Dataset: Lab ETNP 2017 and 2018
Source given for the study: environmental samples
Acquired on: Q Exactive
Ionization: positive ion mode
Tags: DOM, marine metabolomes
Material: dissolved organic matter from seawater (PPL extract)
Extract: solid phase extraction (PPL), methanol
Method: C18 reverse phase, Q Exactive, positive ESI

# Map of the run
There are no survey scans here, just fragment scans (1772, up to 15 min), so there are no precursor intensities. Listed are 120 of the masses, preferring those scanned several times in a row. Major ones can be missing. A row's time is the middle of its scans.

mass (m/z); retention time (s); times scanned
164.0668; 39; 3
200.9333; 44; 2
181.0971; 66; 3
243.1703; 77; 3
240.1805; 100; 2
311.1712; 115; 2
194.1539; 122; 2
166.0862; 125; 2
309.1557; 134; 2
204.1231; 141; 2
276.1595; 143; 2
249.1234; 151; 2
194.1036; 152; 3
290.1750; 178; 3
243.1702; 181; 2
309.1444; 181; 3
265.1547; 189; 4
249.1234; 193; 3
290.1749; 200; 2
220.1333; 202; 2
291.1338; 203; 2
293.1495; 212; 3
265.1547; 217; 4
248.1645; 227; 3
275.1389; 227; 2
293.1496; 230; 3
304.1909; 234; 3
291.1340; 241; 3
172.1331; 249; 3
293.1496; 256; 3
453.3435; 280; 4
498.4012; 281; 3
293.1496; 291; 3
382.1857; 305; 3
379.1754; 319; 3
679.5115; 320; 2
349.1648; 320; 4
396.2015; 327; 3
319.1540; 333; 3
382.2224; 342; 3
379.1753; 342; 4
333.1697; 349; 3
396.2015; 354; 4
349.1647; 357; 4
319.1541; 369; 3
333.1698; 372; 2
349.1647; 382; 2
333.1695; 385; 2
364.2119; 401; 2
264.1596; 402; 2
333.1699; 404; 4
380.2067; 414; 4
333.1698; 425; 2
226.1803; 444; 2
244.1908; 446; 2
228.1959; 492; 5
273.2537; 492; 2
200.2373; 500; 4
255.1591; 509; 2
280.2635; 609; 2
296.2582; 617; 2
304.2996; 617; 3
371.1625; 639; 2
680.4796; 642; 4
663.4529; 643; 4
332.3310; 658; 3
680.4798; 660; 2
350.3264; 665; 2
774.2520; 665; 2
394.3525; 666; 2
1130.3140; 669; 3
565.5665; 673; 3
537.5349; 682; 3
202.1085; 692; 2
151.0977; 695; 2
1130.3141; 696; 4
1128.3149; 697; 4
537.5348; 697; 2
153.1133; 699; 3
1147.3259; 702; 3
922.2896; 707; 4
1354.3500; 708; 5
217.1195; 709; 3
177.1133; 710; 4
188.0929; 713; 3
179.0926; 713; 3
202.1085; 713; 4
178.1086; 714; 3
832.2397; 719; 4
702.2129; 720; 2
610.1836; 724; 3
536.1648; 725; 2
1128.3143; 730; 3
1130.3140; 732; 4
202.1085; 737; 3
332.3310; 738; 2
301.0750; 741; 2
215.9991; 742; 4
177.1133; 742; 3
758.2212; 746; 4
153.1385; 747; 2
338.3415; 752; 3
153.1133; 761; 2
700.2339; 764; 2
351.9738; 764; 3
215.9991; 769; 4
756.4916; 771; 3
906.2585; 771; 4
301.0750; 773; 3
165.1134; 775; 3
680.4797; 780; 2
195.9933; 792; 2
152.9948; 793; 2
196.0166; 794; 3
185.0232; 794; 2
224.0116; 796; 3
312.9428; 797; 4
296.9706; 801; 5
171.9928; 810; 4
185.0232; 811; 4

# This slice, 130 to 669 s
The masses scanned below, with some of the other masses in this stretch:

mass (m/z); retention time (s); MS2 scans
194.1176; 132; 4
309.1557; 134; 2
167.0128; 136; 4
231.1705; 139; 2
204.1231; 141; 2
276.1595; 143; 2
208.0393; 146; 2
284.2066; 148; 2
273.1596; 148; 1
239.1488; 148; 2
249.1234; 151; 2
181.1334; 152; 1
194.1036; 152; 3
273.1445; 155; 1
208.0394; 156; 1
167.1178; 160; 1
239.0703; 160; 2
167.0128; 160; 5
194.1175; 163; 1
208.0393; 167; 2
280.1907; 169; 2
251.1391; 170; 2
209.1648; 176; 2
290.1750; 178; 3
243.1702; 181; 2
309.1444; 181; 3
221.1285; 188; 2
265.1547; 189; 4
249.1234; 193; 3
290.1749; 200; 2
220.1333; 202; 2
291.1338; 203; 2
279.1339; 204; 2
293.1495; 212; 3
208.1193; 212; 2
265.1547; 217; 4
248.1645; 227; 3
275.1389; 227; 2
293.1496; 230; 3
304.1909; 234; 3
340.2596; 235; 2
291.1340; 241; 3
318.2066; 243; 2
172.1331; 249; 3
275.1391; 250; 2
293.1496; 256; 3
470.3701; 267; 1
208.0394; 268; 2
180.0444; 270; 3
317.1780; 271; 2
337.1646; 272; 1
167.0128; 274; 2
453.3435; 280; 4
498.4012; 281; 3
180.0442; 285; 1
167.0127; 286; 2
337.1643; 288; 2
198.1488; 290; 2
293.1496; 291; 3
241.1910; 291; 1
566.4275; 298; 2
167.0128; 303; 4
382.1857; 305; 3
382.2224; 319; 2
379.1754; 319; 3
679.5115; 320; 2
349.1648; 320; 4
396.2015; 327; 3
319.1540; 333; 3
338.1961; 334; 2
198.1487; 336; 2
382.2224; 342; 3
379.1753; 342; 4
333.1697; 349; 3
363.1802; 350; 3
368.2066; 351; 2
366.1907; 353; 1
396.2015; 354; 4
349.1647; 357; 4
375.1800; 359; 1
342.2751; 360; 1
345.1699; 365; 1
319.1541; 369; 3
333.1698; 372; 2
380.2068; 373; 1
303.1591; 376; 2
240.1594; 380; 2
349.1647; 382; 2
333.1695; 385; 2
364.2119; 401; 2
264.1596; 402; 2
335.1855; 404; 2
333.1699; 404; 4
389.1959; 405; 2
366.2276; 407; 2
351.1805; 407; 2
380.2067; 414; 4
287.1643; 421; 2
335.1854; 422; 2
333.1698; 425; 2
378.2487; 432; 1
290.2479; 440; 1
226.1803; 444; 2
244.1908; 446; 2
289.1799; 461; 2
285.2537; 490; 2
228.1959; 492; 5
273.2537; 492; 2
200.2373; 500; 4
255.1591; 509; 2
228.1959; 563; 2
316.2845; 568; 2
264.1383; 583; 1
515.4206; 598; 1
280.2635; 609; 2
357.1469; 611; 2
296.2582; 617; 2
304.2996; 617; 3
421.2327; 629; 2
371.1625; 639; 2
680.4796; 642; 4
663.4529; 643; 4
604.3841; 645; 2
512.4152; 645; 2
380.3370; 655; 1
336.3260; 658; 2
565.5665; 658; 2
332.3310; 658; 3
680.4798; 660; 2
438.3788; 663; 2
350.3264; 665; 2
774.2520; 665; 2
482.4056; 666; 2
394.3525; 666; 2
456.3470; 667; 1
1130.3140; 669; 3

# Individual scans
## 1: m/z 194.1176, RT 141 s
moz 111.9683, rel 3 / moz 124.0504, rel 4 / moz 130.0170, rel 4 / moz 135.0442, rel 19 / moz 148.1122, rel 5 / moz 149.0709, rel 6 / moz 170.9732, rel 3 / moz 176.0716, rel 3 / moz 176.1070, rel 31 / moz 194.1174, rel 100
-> Likely formula C11H15NO2 ([M+H]+, ion C11H16NO2+). Confidence 0.89.
Peak formulas, by exact mass:
m/z 135.0442 C8H7O2+ loss of C3H9N
m/z 148.1122 C10H14N+ loss of CH2O2
m/z 176.1070 C11H14NO+ loss of H2O
m/z 194.1174 C11H16NO2+ (precursor)

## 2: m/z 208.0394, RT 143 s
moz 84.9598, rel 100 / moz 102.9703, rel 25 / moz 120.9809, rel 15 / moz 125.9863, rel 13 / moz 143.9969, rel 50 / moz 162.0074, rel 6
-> Reads as calcium adduct ion (CaC7H10N3O2+). Confidence 0.80.

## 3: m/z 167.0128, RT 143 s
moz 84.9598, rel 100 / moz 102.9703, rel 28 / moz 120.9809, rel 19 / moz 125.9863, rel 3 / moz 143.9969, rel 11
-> Likely inorganic or metal-containing ion. Confidence 0.80.

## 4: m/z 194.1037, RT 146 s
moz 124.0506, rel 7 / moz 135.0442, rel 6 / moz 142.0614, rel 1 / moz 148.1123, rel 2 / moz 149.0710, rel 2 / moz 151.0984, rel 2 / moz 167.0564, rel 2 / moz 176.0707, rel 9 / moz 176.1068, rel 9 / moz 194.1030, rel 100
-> The ion is C8H12N5O+. This scan alone may not settle the call.

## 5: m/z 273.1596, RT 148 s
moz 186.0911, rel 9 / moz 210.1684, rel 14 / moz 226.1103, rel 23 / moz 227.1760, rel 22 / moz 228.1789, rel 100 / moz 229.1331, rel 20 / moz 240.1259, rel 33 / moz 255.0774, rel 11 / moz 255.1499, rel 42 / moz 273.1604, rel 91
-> The ion is C16H21N2O2+. This scan alone may not settle the call.

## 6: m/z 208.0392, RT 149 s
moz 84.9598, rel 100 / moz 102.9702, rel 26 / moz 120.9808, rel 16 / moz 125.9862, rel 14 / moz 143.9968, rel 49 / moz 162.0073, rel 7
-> Reads as calcium adduct ion (CaC7H10N3O2+). Confidence 0.80.

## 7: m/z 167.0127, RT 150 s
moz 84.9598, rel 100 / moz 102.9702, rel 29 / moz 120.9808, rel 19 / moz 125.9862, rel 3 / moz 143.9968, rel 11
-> Likely inorganic or metal-containing ion. Confidence 0.80.

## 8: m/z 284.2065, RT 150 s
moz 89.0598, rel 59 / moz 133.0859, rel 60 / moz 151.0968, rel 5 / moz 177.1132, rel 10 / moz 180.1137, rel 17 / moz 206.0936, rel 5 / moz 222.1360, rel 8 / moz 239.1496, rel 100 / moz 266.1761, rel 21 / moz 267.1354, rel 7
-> [M+NH4]+ of C12H26O6; best candidate, uncertain: 3,6,9,12,15-Pentaoxaheptadecan-1-ol, CCOCCOCCOCCOCCOCCO. Confidence 0.52. Likely class: Organooxygen compounds.
Candidates for C12H26O6 [M+NH4]+, with the chance of each:
3,6,9,12,15-Pentaoxaheptadecan-1-ol, CCOCCOCCOCCOCCOCCO, p=52%
other, p=48%
Peak formulas, by exact mass:
m/z 89.0598 C4H9O2+
m/z 133.0859 C6H13O3+
m/z 151.0968 C6H15O4+
m/z 180.1137 C11H16O2+•
m/z 239.1496 C10H23O6+ loss of C2H7N

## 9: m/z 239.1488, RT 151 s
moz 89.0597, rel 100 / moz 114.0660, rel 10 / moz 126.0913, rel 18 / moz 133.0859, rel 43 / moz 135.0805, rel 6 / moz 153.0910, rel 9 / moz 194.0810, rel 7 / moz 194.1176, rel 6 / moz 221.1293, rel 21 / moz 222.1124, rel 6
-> Small ions: 133.0859 C6H13O3+, 126.0913 C7H12NO+, 114.0660 C4H8N3O+, 89.0597 C4H9O2+. Formula: undetermined. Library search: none.

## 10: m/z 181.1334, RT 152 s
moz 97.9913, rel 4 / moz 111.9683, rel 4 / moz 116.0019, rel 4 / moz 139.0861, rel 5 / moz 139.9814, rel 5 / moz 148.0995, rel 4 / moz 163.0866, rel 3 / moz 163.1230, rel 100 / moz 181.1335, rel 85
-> Likely formula C10H16N2O ([M+H]+, ion C10H17N2O+). Confidence 0.76.
Peak formulas, by exact mass:
m/z 139.0861 C7H11N2O+ loss of C3H6
m/z 163.1230 C10H15N2+ loss of H2O
m/z 181.1335 C10H17N2O+ (precursor)

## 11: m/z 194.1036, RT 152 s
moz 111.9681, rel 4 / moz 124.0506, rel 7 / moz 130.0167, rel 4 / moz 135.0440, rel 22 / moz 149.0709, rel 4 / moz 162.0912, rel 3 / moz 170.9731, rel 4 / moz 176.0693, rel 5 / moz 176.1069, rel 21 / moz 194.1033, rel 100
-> The ion is C8H12N5O+. This scan alone may not settle the call.

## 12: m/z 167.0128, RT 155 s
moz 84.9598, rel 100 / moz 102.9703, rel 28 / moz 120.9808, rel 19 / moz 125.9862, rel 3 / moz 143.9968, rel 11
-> Likely inorganic or metal-containing ion. Confidence 0.80.

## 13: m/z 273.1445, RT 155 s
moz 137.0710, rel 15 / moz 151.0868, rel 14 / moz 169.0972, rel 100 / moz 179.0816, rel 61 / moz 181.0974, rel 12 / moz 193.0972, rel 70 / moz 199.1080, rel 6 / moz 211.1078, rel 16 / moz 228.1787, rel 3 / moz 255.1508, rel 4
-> Likely formula C12H20N2O5 ([M+H]+, ion C12H21N2O5+). Confidence 0.74.
Peak formulas, by exact mass:
m/z 137.0710 C7H9N2O+
m/z 151.0868 C8H11N2O+
m/z 169.0972 C8H13N2O2+
m/z 179.0816 C9H11N2O2+
m/z 181.0974 C9H13N2O2+ loss of C3H8O3
m/z 193.0972 C10H13N2O2+
m/z 199.1080 C9H15N2O3+ loss of C3H6O2
m/z 211.1078 C10H15N2O3+ loss of C2H6O2

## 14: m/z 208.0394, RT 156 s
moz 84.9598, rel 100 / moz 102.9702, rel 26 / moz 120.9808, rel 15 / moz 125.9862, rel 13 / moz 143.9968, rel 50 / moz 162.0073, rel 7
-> Reads as calcium adduct ion (CaC7H10N3O2+). Confidence 0.80.

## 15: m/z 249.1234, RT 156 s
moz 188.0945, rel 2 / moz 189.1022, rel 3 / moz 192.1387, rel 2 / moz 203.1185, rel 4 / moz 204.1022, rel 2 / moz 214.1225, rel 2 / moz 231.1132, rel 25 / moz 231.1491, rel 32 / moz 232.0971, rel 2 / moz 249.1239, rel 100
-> The ion is C13H17N2O3+.

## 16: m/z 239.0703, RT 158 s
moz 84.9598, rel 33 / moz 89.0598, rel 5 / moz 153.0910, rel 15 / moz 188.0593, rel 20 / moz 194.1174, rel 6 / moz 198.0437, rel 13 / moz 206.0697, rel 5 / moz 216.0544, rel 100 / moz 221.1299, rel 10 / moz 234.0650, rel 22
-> Reads as calcium adduct ion (CaC9H15N2O3+). Confidence 0.63.

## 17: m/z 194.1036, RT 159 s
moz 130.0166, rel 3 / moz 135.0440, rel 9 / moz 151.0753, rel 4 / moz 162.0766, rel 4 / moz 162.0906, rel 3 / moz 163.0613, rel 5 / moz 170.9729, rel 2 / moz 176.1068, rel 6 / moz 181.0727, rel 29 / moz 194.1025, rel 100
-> Ion formula probably C8H12N5O+. The call may need more than this one scan.

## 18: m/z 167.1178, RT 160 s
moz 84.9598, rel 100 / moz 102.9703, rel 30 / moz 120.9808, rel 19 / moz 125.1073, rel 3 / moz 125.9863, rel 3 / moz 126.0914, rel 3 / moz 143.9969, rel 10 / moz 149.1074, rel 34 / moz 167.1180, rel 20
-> The ion is C9H15N2O+. This scan alone may not settle the call. Some main peaks are unassigned, so the spectrum may be mixed.

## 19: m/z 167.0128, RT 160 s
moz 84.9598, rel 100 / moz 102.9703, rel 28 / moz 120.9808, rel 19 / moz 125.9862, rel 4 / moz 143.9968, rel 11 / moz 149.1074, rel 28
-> Likely inorganic or metal-containing ion. Confidence 0.80.

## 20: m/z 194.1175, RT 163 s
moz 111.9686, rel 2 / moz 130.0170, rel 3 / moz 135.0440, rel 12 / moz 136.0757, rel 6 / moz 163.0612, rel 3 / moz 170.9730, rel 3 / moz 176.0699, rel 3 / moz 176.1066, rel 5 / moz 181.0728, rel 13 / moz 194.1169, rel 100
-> The ion is C11H16NO2+.

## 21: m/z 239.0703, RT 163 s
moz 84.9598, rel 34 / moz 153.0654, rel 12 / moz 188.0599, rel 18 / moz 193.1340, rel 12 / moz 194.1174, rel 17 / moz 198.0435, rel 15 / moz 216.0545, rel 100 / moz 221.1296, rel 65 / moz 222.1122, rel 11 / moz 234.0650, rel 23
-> Formula: undetermined. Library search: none.

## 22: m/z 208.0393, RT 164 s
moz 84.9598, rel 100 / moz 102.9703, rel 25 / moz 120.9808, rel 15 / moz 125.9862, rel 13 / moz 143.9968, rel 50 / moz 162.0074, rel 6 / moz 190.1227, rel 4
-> Reads as calcium adduct ion (CaC7H10N3O2+). Confidence 0.80.

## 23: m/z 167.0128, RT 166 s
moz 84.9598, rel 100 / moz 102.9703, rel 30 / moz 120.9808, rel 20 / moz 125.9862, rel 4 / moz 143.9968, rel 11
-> Likely inorganic or metal-containing ion. Confidence 0.80.

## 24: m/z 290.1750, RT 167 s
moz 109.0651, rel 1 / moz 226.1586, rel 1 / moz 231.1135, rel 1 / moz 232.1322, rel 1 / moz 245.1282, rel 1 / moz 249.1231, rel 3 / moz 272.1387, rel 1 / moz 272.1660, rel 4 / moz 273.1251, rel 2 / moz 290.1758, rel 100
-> Ion formula probably C17H24NO3+. This scan alone may not settle the call.

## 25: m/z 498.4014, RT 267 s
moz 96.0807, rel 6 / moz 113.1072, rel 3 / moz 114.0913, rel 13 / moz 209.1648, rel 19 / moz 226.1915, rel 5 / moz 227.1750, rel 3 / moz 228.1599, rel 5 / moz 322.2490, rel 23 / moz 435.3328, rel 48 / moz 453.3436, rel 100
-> Losses from the precursor: C2H7N to 453.3436. Small ions: 114.0913 C6H12NO+, 96.0807 C6H10N+. Formula: undetermined. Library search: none.

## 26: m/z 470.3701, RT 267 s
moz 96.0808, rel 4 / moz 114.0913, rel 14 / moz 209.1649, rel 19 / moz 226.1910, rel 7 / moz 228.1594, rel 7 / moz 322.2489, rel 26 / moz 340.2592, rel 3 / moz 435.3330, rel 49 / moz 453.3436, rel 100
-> [M+NH4]+ of C24H44N4O4; best candidate, uncertain: O=C1CCCCCNC(=O)CCCCCNC(=O)CCCCCNC(=O)CCCCCN1. Confidence 0.63. Likely class: Lactams.
Candidates for C24H44N4O4 [M+NH4]+, with the chance of each:
O=C1CCCCCNC(=O)CCCCCNC(=O)CCCCCNC(=O)CCCCCN1, p=63%
other, p=37%
Peak formulas, by exact mass:
m/z 96.0808 C6H10N+
m/z 114.0913 C6H12NO+
m/z 209.1649 C12H21N2O+
m/z 226.1910 C12H24N3O+
m/z 228.1594 C12H22NO3+
m/z 322.2489 C18H32N3O2+
m/z 435.3330 C24H43N4O3+ loss of H2O + NH3
m/z 453.3436 C24H45N4O4+ loss of NH3

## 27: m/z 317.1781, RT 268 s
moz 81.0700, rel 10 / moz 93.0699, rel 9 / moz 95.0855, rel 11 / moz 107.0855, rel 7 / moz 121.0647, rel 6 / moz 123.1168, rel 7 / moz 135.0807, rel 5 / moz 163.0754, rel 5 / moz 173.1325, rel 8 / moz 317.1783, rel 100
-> Candidate ion formulas, none certain: C16H29O4S+ 0.69. The first would be C16H28O4S as [M+H]+. Assuming C16H29O4S+: assigned product ions: 173.1325 C13H17+, 163.0754 C10H11O2+, 135.0807 C9H11O+, 123.1168 C9H15+, 121.0647 C8H9O+, 107.0855 C8H11+, 95.0855 C7H11+, 93.0699 C7H9+, 81.0700 C6H9+. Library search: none.

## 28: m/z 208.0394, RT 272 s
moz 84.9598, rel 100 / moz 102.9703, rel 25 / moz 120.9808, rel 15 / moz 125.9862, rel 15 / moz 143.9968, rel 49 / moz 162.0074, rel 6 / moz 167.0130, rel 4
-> Reads as calcium adduct ion (CaC7H10N3O2+). Confidence 0.80.

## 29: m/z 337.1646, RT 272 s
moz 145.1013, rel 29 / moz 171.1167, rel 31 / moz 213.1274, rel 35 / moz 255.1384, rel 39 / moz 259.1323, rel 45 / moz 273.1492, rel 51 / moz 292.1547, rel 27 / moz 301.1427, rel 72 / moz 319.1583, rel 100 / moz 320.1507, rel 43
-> Losses from the precursor: 2 H2O to 301.1427, CH2O2 + H2O to 273.1492. Small ions: 171.1167 C13H15+, 145.1013 C11H13+. Formula: undetermined. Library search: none.

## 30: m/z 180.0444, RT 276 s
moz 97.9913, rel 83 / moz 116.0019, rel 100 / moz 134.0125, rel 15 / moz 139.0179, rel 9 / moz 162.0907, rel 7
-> Reads as calcium adduct ion (CaC6H10N3O+). Confidence 0.90.

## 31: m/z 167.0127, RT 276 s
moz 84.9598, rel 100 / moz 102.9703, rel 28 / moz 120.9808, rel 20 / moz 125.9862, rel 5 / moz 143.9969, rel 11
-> Likely inorganic or metal-containing ion. Confidence 0.80.

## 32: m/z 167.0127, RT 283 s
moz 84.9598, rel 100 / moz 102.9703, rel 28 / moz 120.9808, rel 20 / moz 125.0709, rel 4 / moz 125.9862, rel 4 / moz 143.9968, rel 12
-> Likely inorganic or metal-containing ion. Confidence 0.80.

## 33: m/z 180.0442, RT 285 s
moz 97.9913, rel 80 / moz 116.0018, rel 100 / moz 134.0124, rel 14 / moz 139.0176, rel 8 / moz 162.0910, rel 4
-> Reads as calcium adduct ion (CaC6H10N3O+). Confidence 0.90.

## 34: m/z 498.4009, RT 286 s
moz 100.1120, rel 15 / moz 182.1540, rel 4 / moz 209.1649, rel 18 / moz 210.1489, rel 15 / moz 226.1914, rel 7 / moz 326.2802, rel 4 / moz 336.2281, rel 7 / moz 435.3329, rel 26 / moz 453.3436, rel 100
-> Losses from the precursor: C2H7N to 453.3436. Small ions: 100.1120 C6H14N+. Formula: undetermined. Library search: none.

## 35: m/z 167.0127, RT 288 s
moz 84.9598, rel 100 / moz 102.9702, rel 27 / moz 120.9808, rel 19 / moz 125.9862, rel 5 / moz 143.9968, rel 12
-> Likely inorganic or metal-containing ion. Confidence 0.80.

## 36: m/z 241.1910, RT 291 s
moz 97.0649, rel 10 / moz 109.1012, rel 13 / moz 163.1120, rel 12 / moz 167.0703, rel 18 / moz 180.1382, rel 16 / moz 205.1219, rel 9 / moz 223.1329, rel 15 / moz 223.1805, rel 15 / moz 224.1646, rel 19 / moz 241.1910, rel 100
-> Ion formula probably C13H25N2O2+. Confidence 0.77.
Peak formulas, by exact mass:
m/z 97.0649 C6H9O+
m/z 109.1012 C8H13+
m/z 163.1120 C11H15O+
m/z 180.1382 C11H18NO+ loss of C2H7NO
m/z 223.1805 C13H23N2O+ loss of H2O
m/z 224.1646 C13H22NO2+ loss of NH3
m/z 241.1910 C13H25N2O2+ (precursor)

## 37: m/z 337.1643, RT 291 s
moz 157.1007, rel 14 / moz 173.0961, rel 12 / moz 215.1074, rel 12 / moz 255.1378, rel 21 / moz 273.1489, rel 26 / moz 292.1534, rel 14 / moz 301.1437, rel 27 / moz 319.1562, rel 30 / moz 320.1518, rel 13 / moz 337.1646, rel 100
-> Likely formula C18H24O6 ([M+H]+, ion C18H25O6+). Confidence 0.90.
Peak formulas, by exact mass:
m/z 157.1007 C12H13+
m/z 173.0961 C12H13O+
m/z 215.1074 C14H15O2+
m/z 255.1378 C17H19O2+
m/z 273.1489 C17H21O3+ loss of CH2O2 + H2O
m/z 301.1437 C18H21O4+ loss of 2 H2O
m/z 337.1646 C18H25O6+ (precursor)

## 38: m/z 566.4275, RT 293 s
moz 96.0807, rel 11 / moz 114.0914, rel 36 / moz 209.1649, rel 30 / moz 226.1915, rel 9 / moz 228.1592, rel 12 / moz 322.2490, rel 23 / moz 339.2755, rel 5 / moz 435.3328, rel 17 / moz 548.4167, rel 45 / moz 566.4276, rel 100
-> [M+H]+ of C30H55N5O5; best candidate, uncertain: O=C1CCCCCNC(=O)CCCCCNC(=O)CCCCCNC(=O)CCCCCNC(=O)CCCCCN1. Confidence 0.58.
Candidates for C30H55N5O5 [M+H]+, with the chance of each:
O=C1CCCCCNC(=O)CCCCCNC(=O)CCCCCNC(=O)CCCCCNC(=O)CCCCCN1, p=58%
other, p=42%
Peak formulas, by exact mass:
m/z 96.0807 C6H10N+
m/z 114.0914 C6H12NO+
m/z 209.1649 C12H21N2O+
m/z 226.1915 C12H24N3O+
m/z 228.1592 C12H22NO3+
m/z 322.2490 C18H32N3O2+
m/z 339.2755 C18H35N4O2+
m/z 435.3328 C24H43N4O3+
m/z 548.4167 C30H54N5O4+ loss of H2O
m/z 566.4276 C30H56N5O5+ (precursor)

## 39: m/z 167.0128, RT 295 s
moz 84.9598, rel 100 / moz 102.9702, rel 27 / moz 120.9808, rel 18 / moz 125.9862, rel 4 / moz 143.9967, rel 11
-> Likely inorganic or metal-containing ion. Confidence 0.80.

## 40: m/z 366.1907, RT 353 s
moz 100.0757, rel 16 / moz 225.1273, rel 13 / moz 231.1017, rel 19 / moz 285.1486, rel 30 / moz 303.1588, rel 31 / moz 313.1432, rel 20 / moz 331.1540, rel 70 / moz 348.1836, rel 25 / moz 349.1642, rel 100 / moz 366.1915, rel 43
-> The ion is C19H28NO6+. Confidence 1.00.
Peak formulas, by exact mass:
m/z 225.1273 C16H17O+
m/z 231.1017 C14H15O3+
m/z 285.1486 C18H21O3+
m/z 303.1588 C18H23O4+ loss of CH5NO2
m/z 313.1432 C19H21O4+ loss of 2 H2O + NH3
m/z 331.1540 C19H23O5+ loss of H2O + NH3
m/z 349.1642 C19H25O6+ loss of NH3
m/z 366.1915 C19H28NO6+ (precursor)

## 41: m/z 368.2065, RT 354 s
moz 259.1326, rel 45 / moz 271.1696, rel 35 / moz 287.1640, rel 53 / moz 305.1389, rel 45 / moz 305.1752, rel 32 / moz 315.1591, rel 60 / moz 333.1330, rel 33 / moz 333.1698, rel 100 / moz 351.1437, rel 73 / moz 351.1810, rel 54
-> Likely formula C19H26O6 ([M+NH4]+, ion C19H30NO6+). Confidence 0.97.
Peak formulas, by exact mass:
m/z 259.1326 C16H19O3+
m/z 271.1696 C18H23O2+
m/z 287.1640 C18H23O3+
m/z 305.1389 C17H21O5+
m/z 305.1752 C18H25O4+ loss of CH5NO2
m/z 315.1591 C19H23O4+ loss of 2 H2O + NH3
m/z 333.1698 C19H25O5+ loss of H2O + NH3
m/z 351.1810 C19H27O6+ loss of NH3

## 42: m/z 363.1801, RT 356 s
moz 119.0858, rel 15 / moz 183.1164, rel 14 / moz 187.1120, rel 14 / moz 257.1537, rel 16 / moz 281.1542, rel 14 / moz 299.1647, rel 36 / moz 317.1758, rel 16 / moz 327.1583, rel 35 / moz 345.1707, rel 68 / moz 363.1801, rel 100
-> Likely formula C20H26O6 ([M+H]+, ion C20H27O6+). Confidence 0.91.
Peak formulas, by exact mass:
m/z 119.0858 C9H11+
m/z 183.1164 C14H15+
m/z 187.1120 C13H15O+
m/z 257.1537 C17H21O2+
m/z 281.1542 C19H21O2+
m/z 299.1647 C19H23O3+ loss of CH2O2 + H2O
m/z 317.1758 C19H25O4+ loss of CH2O2
m/z 327.1583 C20H23O4+ loss of 2 H2O
m/z 345.1707 C20H25O5+ loss of H2O
m/z 363.1801 C20H27O6+ (precursor)

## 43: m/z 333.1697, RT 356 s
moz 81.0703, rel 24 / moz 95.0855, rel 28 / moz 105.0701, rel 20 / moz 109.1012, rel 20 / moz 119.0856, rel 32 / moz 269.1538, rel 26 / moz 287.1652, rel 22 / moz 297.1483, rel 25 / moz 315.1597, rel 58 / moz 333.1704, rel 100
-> The ion is C19H25O5+. Confidence 1.00.
Peak formulas, by exact mass:
m/z 81.0703 C6H9+
m/z 95.0855 C7H11+
m/z 105.0701 C8H9+
m/z 109.1012 C8H13+
m/z 119.0856 C9H11+
m/z 269.1538 C18H21O2+ loss of CH2O2 + H2O
m/z 287.1652 C18H23O3+ loss of CH2O2
m/z 297.1483 C19H21O3+ loss of 2 H2O
m/z 315.1597 C19H23O4+ loss of H2O
m/z 333.1704 C19H25O5+ (precursor)

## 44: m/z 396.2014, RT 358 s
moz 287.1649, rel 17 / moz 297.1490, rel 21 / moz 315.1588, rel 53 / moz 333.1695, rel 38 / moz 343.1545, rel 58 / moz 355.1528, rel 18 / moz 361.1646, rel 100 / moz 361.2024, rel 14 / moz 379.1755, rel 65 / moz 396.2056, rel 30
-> Likely formula C20H26O7 ([M+NH4]+, ion C20H30NO7+). Confidence 0.94.
Peak formulas, by exact mass:
m/z 287.1649 C18H23O3+
m/z 297.1490 C19H21O3+
m/z 315.1588 C19H23O4+
m/z 333.1695 C19H25O5+ loss of CH5NO2
m/z 343.1545 C20H23O5+ loss of 2 H2O + NH3
m/z 361.1646 C20H25O6+ loss of H2O + NH3
m/z 379.1755 C20H27O7+ loss of NH3
m/z 396.2056 C20H30NO7+ (precursor)

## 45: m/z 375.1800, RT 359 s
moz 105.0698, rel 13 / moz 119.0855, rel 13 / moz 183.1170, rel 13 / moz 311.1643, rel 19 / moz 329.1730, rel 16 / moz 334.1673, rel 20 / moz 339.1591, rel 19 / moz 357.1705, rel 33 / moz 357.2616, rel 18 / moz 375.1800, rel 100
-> The ion is C21H27O6+. Confidence 1.00.
Peak formulas, by exact mass:
m/z 105.0698 C8H9+
m/z 119.0855 C9H11+
m/z 183.1170 C14H15+
m/z 311.1643 C20H23O3+ loss of CH2O2 + H2O
m/z 339.1591 C21H23O4+ loss of 2 H2O
m/z 357.1705 C21H25O5+ loss of H2O
m/z 375.1800 C21H27O6+ (precursor)

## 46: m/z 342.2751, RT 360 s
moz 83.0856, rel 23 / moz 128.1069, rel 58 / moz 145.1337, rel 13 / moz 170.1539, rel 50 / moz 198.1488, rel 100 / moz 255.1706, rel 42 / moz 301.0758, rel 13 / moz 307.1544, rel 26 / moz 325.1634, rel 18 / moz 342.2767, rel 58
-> Likely formula C18H35N3O3 ([M+H]+, ion C18H36N3O3+). Confidence 0.94. Likely class: Carboxylic acids and derivatives.
Peak formulas, by exact mass:
m/z 83.0856 C6H11+
m/z 128.1069 C7H14NO+
m/z 145.1337 C7H17N2O+
m/z 170.1539 C10H20NO+
m/z 198.1488 C11H20NO2+
m/z 255.1706 C13H23N2O3+ loss of C5H13N
m/z 342.2767 C18H36N3O3+ (precursor)

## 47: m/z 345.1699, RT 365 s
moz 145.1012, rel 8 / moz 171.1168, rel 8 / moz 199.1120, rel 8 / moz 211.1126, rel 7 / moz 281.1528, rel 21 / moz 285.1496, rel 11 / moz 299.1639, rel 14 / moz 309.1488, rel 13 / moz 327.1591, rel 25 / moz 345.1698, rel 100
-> The ion is C20H25O5+. Confidence 1.00.
Peak formulas, by exact mass:
m/z 145.1012 C11H13+
m/z 171.1168 C13H15+
m/z 199.1120 C14H15O+
m/z 211.1126 C15H15O+
m/z 281.1528 C19H21O2+ loss of CH2O2 + H2O
m/z 299.1639 C19H23O3+ loss of CH2O2
m/z 309.1488 C20H21O3+ loss of 2 H2O
m/z 327.1591 C20H23O4+ loss of H2O
m/z 345.1698 C20H25O5+ (precursor)

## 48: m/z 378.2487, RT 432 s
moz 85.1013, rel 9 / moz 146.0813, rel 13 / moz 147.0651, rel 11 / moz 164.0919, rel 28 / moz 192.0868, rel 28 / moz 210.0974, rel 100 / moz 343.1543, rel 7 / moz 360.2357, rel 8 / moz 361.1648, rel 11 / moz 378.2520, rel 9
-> Likely formula C18H35NO7 ([M+H]+, ion C18H36NO7+). Confidence 0.97.
Peak formulas, by exact mass:
m/z 85.1013 C6H13+
m/z 146.0813 C6H12NO3+
m/z 147.0651 C6H11O4+
m/z 164.0919 C6H14NO4+
m/z 192.0868 C7H14NO5+
m/z 210.0974 C7H16NO6+
m/z 378.2520 C18H36NO7+ (precursor)

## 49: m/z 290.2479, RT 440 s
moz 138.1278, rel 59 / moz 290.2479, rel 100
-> The ion is C19H32NO+. Confidence 0.96.
Peak formulas, by exact mass:
m/z 138.1278 C9H16N+
m/z 290.2479 C19H32NO+ (precursor)

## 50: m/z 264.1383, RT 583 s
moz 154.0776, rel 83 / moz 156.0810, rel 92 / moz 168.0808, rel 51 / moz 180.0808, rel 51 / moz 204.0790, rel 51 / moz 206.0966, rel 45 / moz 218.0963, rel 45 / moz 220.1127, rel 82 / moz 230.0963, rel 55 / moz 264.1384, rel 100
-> The ion is best explained as C18H18NO+.
Peak formulas, by exact mass:
m/z 154.0776 C12H10+•
m/z 156.0810 C11H10N+
m/z 168.0808 C12H10N+ loss of C6H8O
m/z 180.0808 C13H10N+ loss of C5H8O
m/z 206.0966 C15H12N+ loss of C3H6O
m/z 218.0963 C16H12N+ loss of C2H6O
m/z 220.1127 C16H14N+ loss of C2H4O
m/z 230.0963 C17H12N+
m/z 264.1384 C18H18NO+ (precursor)

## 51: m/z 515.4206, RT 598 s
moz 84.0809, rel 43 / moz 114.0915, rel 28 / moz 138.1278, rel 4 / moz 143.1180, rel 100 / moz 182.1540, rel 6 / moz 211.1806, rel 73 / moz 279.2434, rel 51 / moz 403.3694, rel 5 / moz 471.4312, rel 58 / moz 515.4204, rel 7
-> Likely formula C32H54N2O3 ([M+H]+, ion C32H55N2O3+). Confidence 0.87. Likely class: Prenol lipids.
Peak formulas, by exact mass:
m/z 84.0809 C5H10N+
m/z 114.0915 C6H12NO+
m/z 143.1180 C7H15N2O+
m/z 182.1540 C11H20NO+
m/z 211.1806 C12H23N2O+
m/z 279.2434 C17H31N2O+
m/z 403.3694 C26H47N2O+
m/z 471.4312 C31H55N2O+ loss of CO2
m/z 515.4204 C32H55N2O3+ (precursor)

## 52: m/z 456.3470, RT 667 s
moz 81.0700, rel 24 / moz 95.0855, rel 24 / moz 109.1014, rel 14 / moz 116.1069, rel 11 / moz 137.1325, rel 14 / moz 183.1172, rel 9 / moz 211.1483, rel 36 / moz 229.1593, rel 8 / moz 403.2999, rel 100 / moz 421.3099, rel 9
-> Ion formula probably C29H46NO3+. Confidence 0.90.
Peak formulas, by exact mass:
m/z 81.0700 C6H9+
m/z 95.0855 C7H11+
m/z 109.1014 C8H13+
m/z 116.1069 C6H14NO+
m/z 137.1325 C10H17+
m/z 183.1172 C14H15+
m/z 211.1483 C16H19+
m/z 229.1593 C16H21O+
m/z 403.2999 C29H39O+ loss of 2 H2O + NH3
m/z 421.3099 C29H41O2+ loss of H2O + NH3

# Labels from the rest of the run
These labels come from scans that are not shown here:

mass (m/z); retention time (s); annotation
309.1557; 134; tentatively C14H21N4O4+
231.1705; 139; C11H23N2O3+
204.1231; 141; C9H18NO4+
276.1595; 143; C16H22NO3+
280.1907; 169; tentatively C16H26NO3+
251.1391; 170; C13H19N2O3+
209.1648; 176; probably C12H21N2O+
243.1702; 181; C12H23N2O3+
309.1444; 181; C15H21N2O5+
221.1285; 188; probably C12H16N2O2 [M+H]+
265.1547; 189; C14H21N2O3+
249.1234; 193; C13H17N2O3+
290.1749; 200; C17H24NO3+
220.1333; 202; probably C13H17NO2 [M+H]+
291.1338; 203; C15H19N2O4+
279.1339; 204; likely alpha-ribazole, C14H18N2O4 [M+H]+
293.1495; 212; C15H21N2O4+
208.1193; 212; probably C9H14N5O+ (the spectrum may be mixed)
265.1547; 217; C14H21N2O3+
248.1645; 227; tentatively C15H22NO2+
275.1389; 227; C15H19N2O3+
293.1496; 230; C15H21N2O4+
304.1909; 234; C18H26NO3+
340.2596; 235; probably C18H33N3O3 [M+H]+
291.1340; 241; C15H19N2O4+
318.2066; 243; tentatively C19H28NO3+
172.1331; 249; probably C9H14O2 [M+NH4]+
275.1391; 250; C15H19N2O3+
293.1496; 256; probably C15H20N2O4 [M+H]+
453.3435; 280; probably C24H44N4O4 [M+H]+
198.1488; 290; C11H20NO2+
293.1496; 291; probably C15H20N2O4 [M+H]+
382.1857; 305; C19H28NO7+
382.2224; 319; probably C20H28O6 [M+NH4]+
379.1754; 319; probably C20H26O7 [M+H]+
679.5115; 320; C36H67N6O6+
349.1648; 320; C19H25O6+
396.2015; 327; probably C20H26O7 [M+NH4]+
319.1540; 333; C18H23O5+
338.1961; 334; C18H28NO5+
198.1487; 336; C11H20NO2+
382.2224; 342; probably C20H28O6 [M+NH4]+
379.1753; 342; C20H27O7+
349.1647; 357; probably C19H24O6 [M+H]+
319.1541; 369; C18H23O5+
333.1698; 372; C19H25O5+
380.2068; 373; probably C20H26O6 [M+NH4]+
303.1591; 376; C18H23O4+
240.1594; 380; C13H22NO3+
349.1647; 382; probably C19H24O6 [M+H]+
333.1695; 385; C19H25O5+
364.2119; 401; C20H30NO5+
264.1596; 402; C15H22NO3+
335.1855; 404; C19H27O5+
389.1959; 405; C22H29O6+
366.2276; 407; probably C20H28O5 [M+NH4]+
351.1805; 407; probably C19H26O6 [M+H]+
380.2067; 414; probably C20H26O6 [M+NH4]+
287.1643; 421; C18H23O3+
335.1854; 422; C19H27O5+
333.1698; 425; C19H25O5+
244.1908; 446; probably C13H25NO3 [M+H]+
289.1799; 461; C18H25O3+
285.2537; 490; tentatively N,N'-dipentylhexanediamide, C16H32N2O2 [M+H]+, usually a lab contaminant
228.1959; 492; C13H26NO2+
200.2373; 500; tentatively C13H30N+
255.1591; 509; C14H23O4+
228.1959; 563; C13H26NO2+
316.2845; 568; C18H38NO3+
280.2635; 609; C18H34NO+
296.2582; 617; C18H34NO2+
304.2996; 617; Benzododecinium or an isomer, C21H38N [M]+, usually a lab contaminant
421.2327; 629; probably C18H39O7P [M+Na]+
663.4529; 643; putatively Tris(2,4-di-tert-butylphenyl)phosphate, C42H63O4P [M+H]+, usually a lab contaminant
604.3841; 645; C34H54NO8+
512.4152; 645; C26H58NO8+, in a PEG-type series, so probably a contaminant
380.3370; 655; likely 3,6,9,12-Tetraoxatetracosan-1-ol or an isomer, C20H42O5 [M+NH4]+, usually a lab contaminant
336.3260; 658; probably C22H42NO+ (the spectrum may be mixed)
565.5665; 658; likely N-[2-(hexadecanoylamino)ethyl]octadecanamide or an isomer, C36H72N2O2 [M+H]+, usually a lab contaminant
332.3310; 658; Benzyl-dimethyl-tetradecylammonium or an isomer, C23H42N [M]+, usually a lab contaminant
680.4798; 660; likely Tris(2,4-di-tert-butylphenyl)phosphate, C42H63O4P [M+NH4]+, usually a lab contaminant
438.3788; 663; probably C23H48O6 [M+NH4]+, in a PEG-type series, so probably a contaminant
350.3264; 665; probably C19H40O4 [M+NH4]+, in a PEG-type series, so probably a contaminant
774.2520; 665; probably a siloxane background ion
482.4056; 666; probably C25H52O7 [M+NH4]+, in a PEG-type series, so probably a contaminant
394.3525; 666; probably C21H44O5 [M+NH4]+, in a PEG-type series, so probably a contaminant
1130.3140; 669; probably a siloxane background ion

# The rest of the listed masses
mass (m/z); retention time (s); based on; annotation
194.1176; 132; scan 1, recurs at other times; probably C11H15NO2 [M+H]+ (perhaps background, or a peak's tail)
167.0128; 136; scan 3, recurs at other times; probably an inorganic or metal-containing ion (perhaps background, or a peak's tail)
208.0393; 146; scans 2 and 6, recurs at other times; probably a calcium adduct ion (perhaps background, or a peak's tail)
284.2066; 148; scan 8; tentatively 3,6,9,12,15-Pentaoxaheptadecan-1-ol, C12H26O6 [M+NH4]+, usually a lab contaminant
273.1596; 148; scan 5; probably C16H21N2O2+
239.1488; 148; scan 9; not assigned
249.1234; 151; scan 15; probably C13H17N2O3+
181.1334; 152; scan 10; probably C10H16N2O [M+H]+
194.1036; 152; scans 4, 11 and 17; probably C8H12N5O+
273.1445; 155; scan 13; probably C12H20N2O5 [M+H]+
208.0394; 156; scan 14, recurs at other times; probably a calcium adduct ion (perhaps background, or a peak's tail)
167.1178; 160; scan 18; probably C9H15N2O+ (the spectrum may be mixed)
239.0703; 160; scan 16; probably a calcium adduct ion
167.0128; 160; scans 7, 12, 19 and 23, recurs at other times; probably an inorganic or metal-containing ion (perhaps background, or a peak's tail)
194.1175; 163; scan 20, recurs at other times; probably C11H16NO2+ (perhaps background, or a peak's tail)
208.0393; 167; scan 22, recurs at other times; probably a calcium adduct ion (perhaps background, or a peak's tail)
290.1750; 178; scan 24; tentatively C17H24NO3+
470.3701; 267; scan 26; tentatively O=C1CCCCCNC(=O)CCCCCNC(=O)CCCCCNC(=O)CCCCCN1, C24H44N4O4 [M+NH4]+, usually a lab contaminant
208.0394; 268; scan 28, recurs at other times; probably a calcium adduct ion (perhaps background, or a peak's tail)
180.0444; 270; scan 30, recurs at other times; probably a calcium adduct ion (perhaps background, or a peak's tail)
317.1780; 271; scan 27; not assigned
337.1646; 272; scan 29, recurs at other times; not assigned (perhaps background, or a peak's tail)
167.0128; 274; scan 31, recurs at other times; probably an inorganic or metal-containing ion (perhaps background, or a peak's tail)
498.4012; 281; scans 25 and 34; not assigned
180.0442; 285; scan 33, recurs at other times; probably a calcium adduct ion (perhaps background, or a peak's tail)
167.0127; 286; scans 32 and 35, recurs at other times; probably an inorganic or metal-containing ion (perhaps background, or a peak's tail)
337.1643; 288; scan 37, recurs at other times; probably C18H24O6 [M+H]+ (perhaps background, or a peak's tail)
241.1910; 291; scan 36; tentatively C13H25N2O2+
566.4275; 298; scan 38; tentatively O=C1CCCCCNC(=O)CCCCCNC(=O)CCCCCNC(=O)CCCCCNC(=O)CCCCCN1, C30H55N5O5 [M+H]+, usually a lab contaminant
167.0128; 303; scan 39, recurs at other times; probably an inorganic or metal-containing ion (perhaps background, or a peak's tail)
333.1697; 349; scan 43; C19H25O5+
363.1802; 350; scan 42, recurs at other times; probably C20H26O6 [M+H]+ (perhaps background, or a peak's tail)
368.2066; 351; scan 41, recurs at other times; probably C19H26O6 [M+NH4]+ (perhaps background, or a peak's tail)
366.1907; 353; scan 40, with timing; probably [M+NH4]+ of the molecule that gives 349.1647 (C19H24O6)
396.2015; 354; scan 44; probably C20H26O7 [M+NH4]+
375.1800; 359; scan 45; C21H27O6+
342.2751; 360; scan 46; probably C18H35N3O3 [M+H]+
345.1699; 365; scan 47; C20H25O5+
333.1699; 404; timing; probably [M+H-H2O]+ of the molecule that gives 351.1805 (C19H26O6)
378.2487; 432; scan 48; probably C18H35NO7 [M+H]+
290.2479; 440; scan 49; C19H32NO+
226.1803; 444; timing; probably [M+H-H2O]+ of the molecule that gives 244.1908 (C13H25NO3)
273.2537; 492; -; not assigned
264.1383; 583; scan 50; C18H18NO+
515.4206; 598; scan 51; probably C32H54N2O3 [M+H]+
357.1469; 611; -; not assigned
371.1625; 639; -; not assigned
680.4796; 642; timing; probably [M+NH4]+ of the molecule that gives 663.4529 (putatively Tris(2,4-di-tert-butylphenyl)phosphate), usually a lab contaminant
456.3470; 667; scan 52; tentatively C29H46NO3+

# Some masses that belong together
- At 357 s, 2 masses probably come from one molecule, C19H24O6: 349.1647 [M+H]+ and 366.1907 [M+NH4]+.
- At 407 s, 2 masses probably come from one molecule, C19H26O6: 351.1805 [M+H]+ and 333.1699 [M+H-H2O]+.
- At 446 s, 2 masses probably come from one molecule, C13H25NO3: 244.1908 [M+H]+ and 226.1803 [M+H-H2O]+.
- At 643 s, 2 masses probably come from one molecule, putatively Tris(2,4-di-tert-butylphenyl)phosphate (C42H63O4P), usually a lab contaminant: 663.4529 [M+H]+ and 680.4796 [M+NH4]+.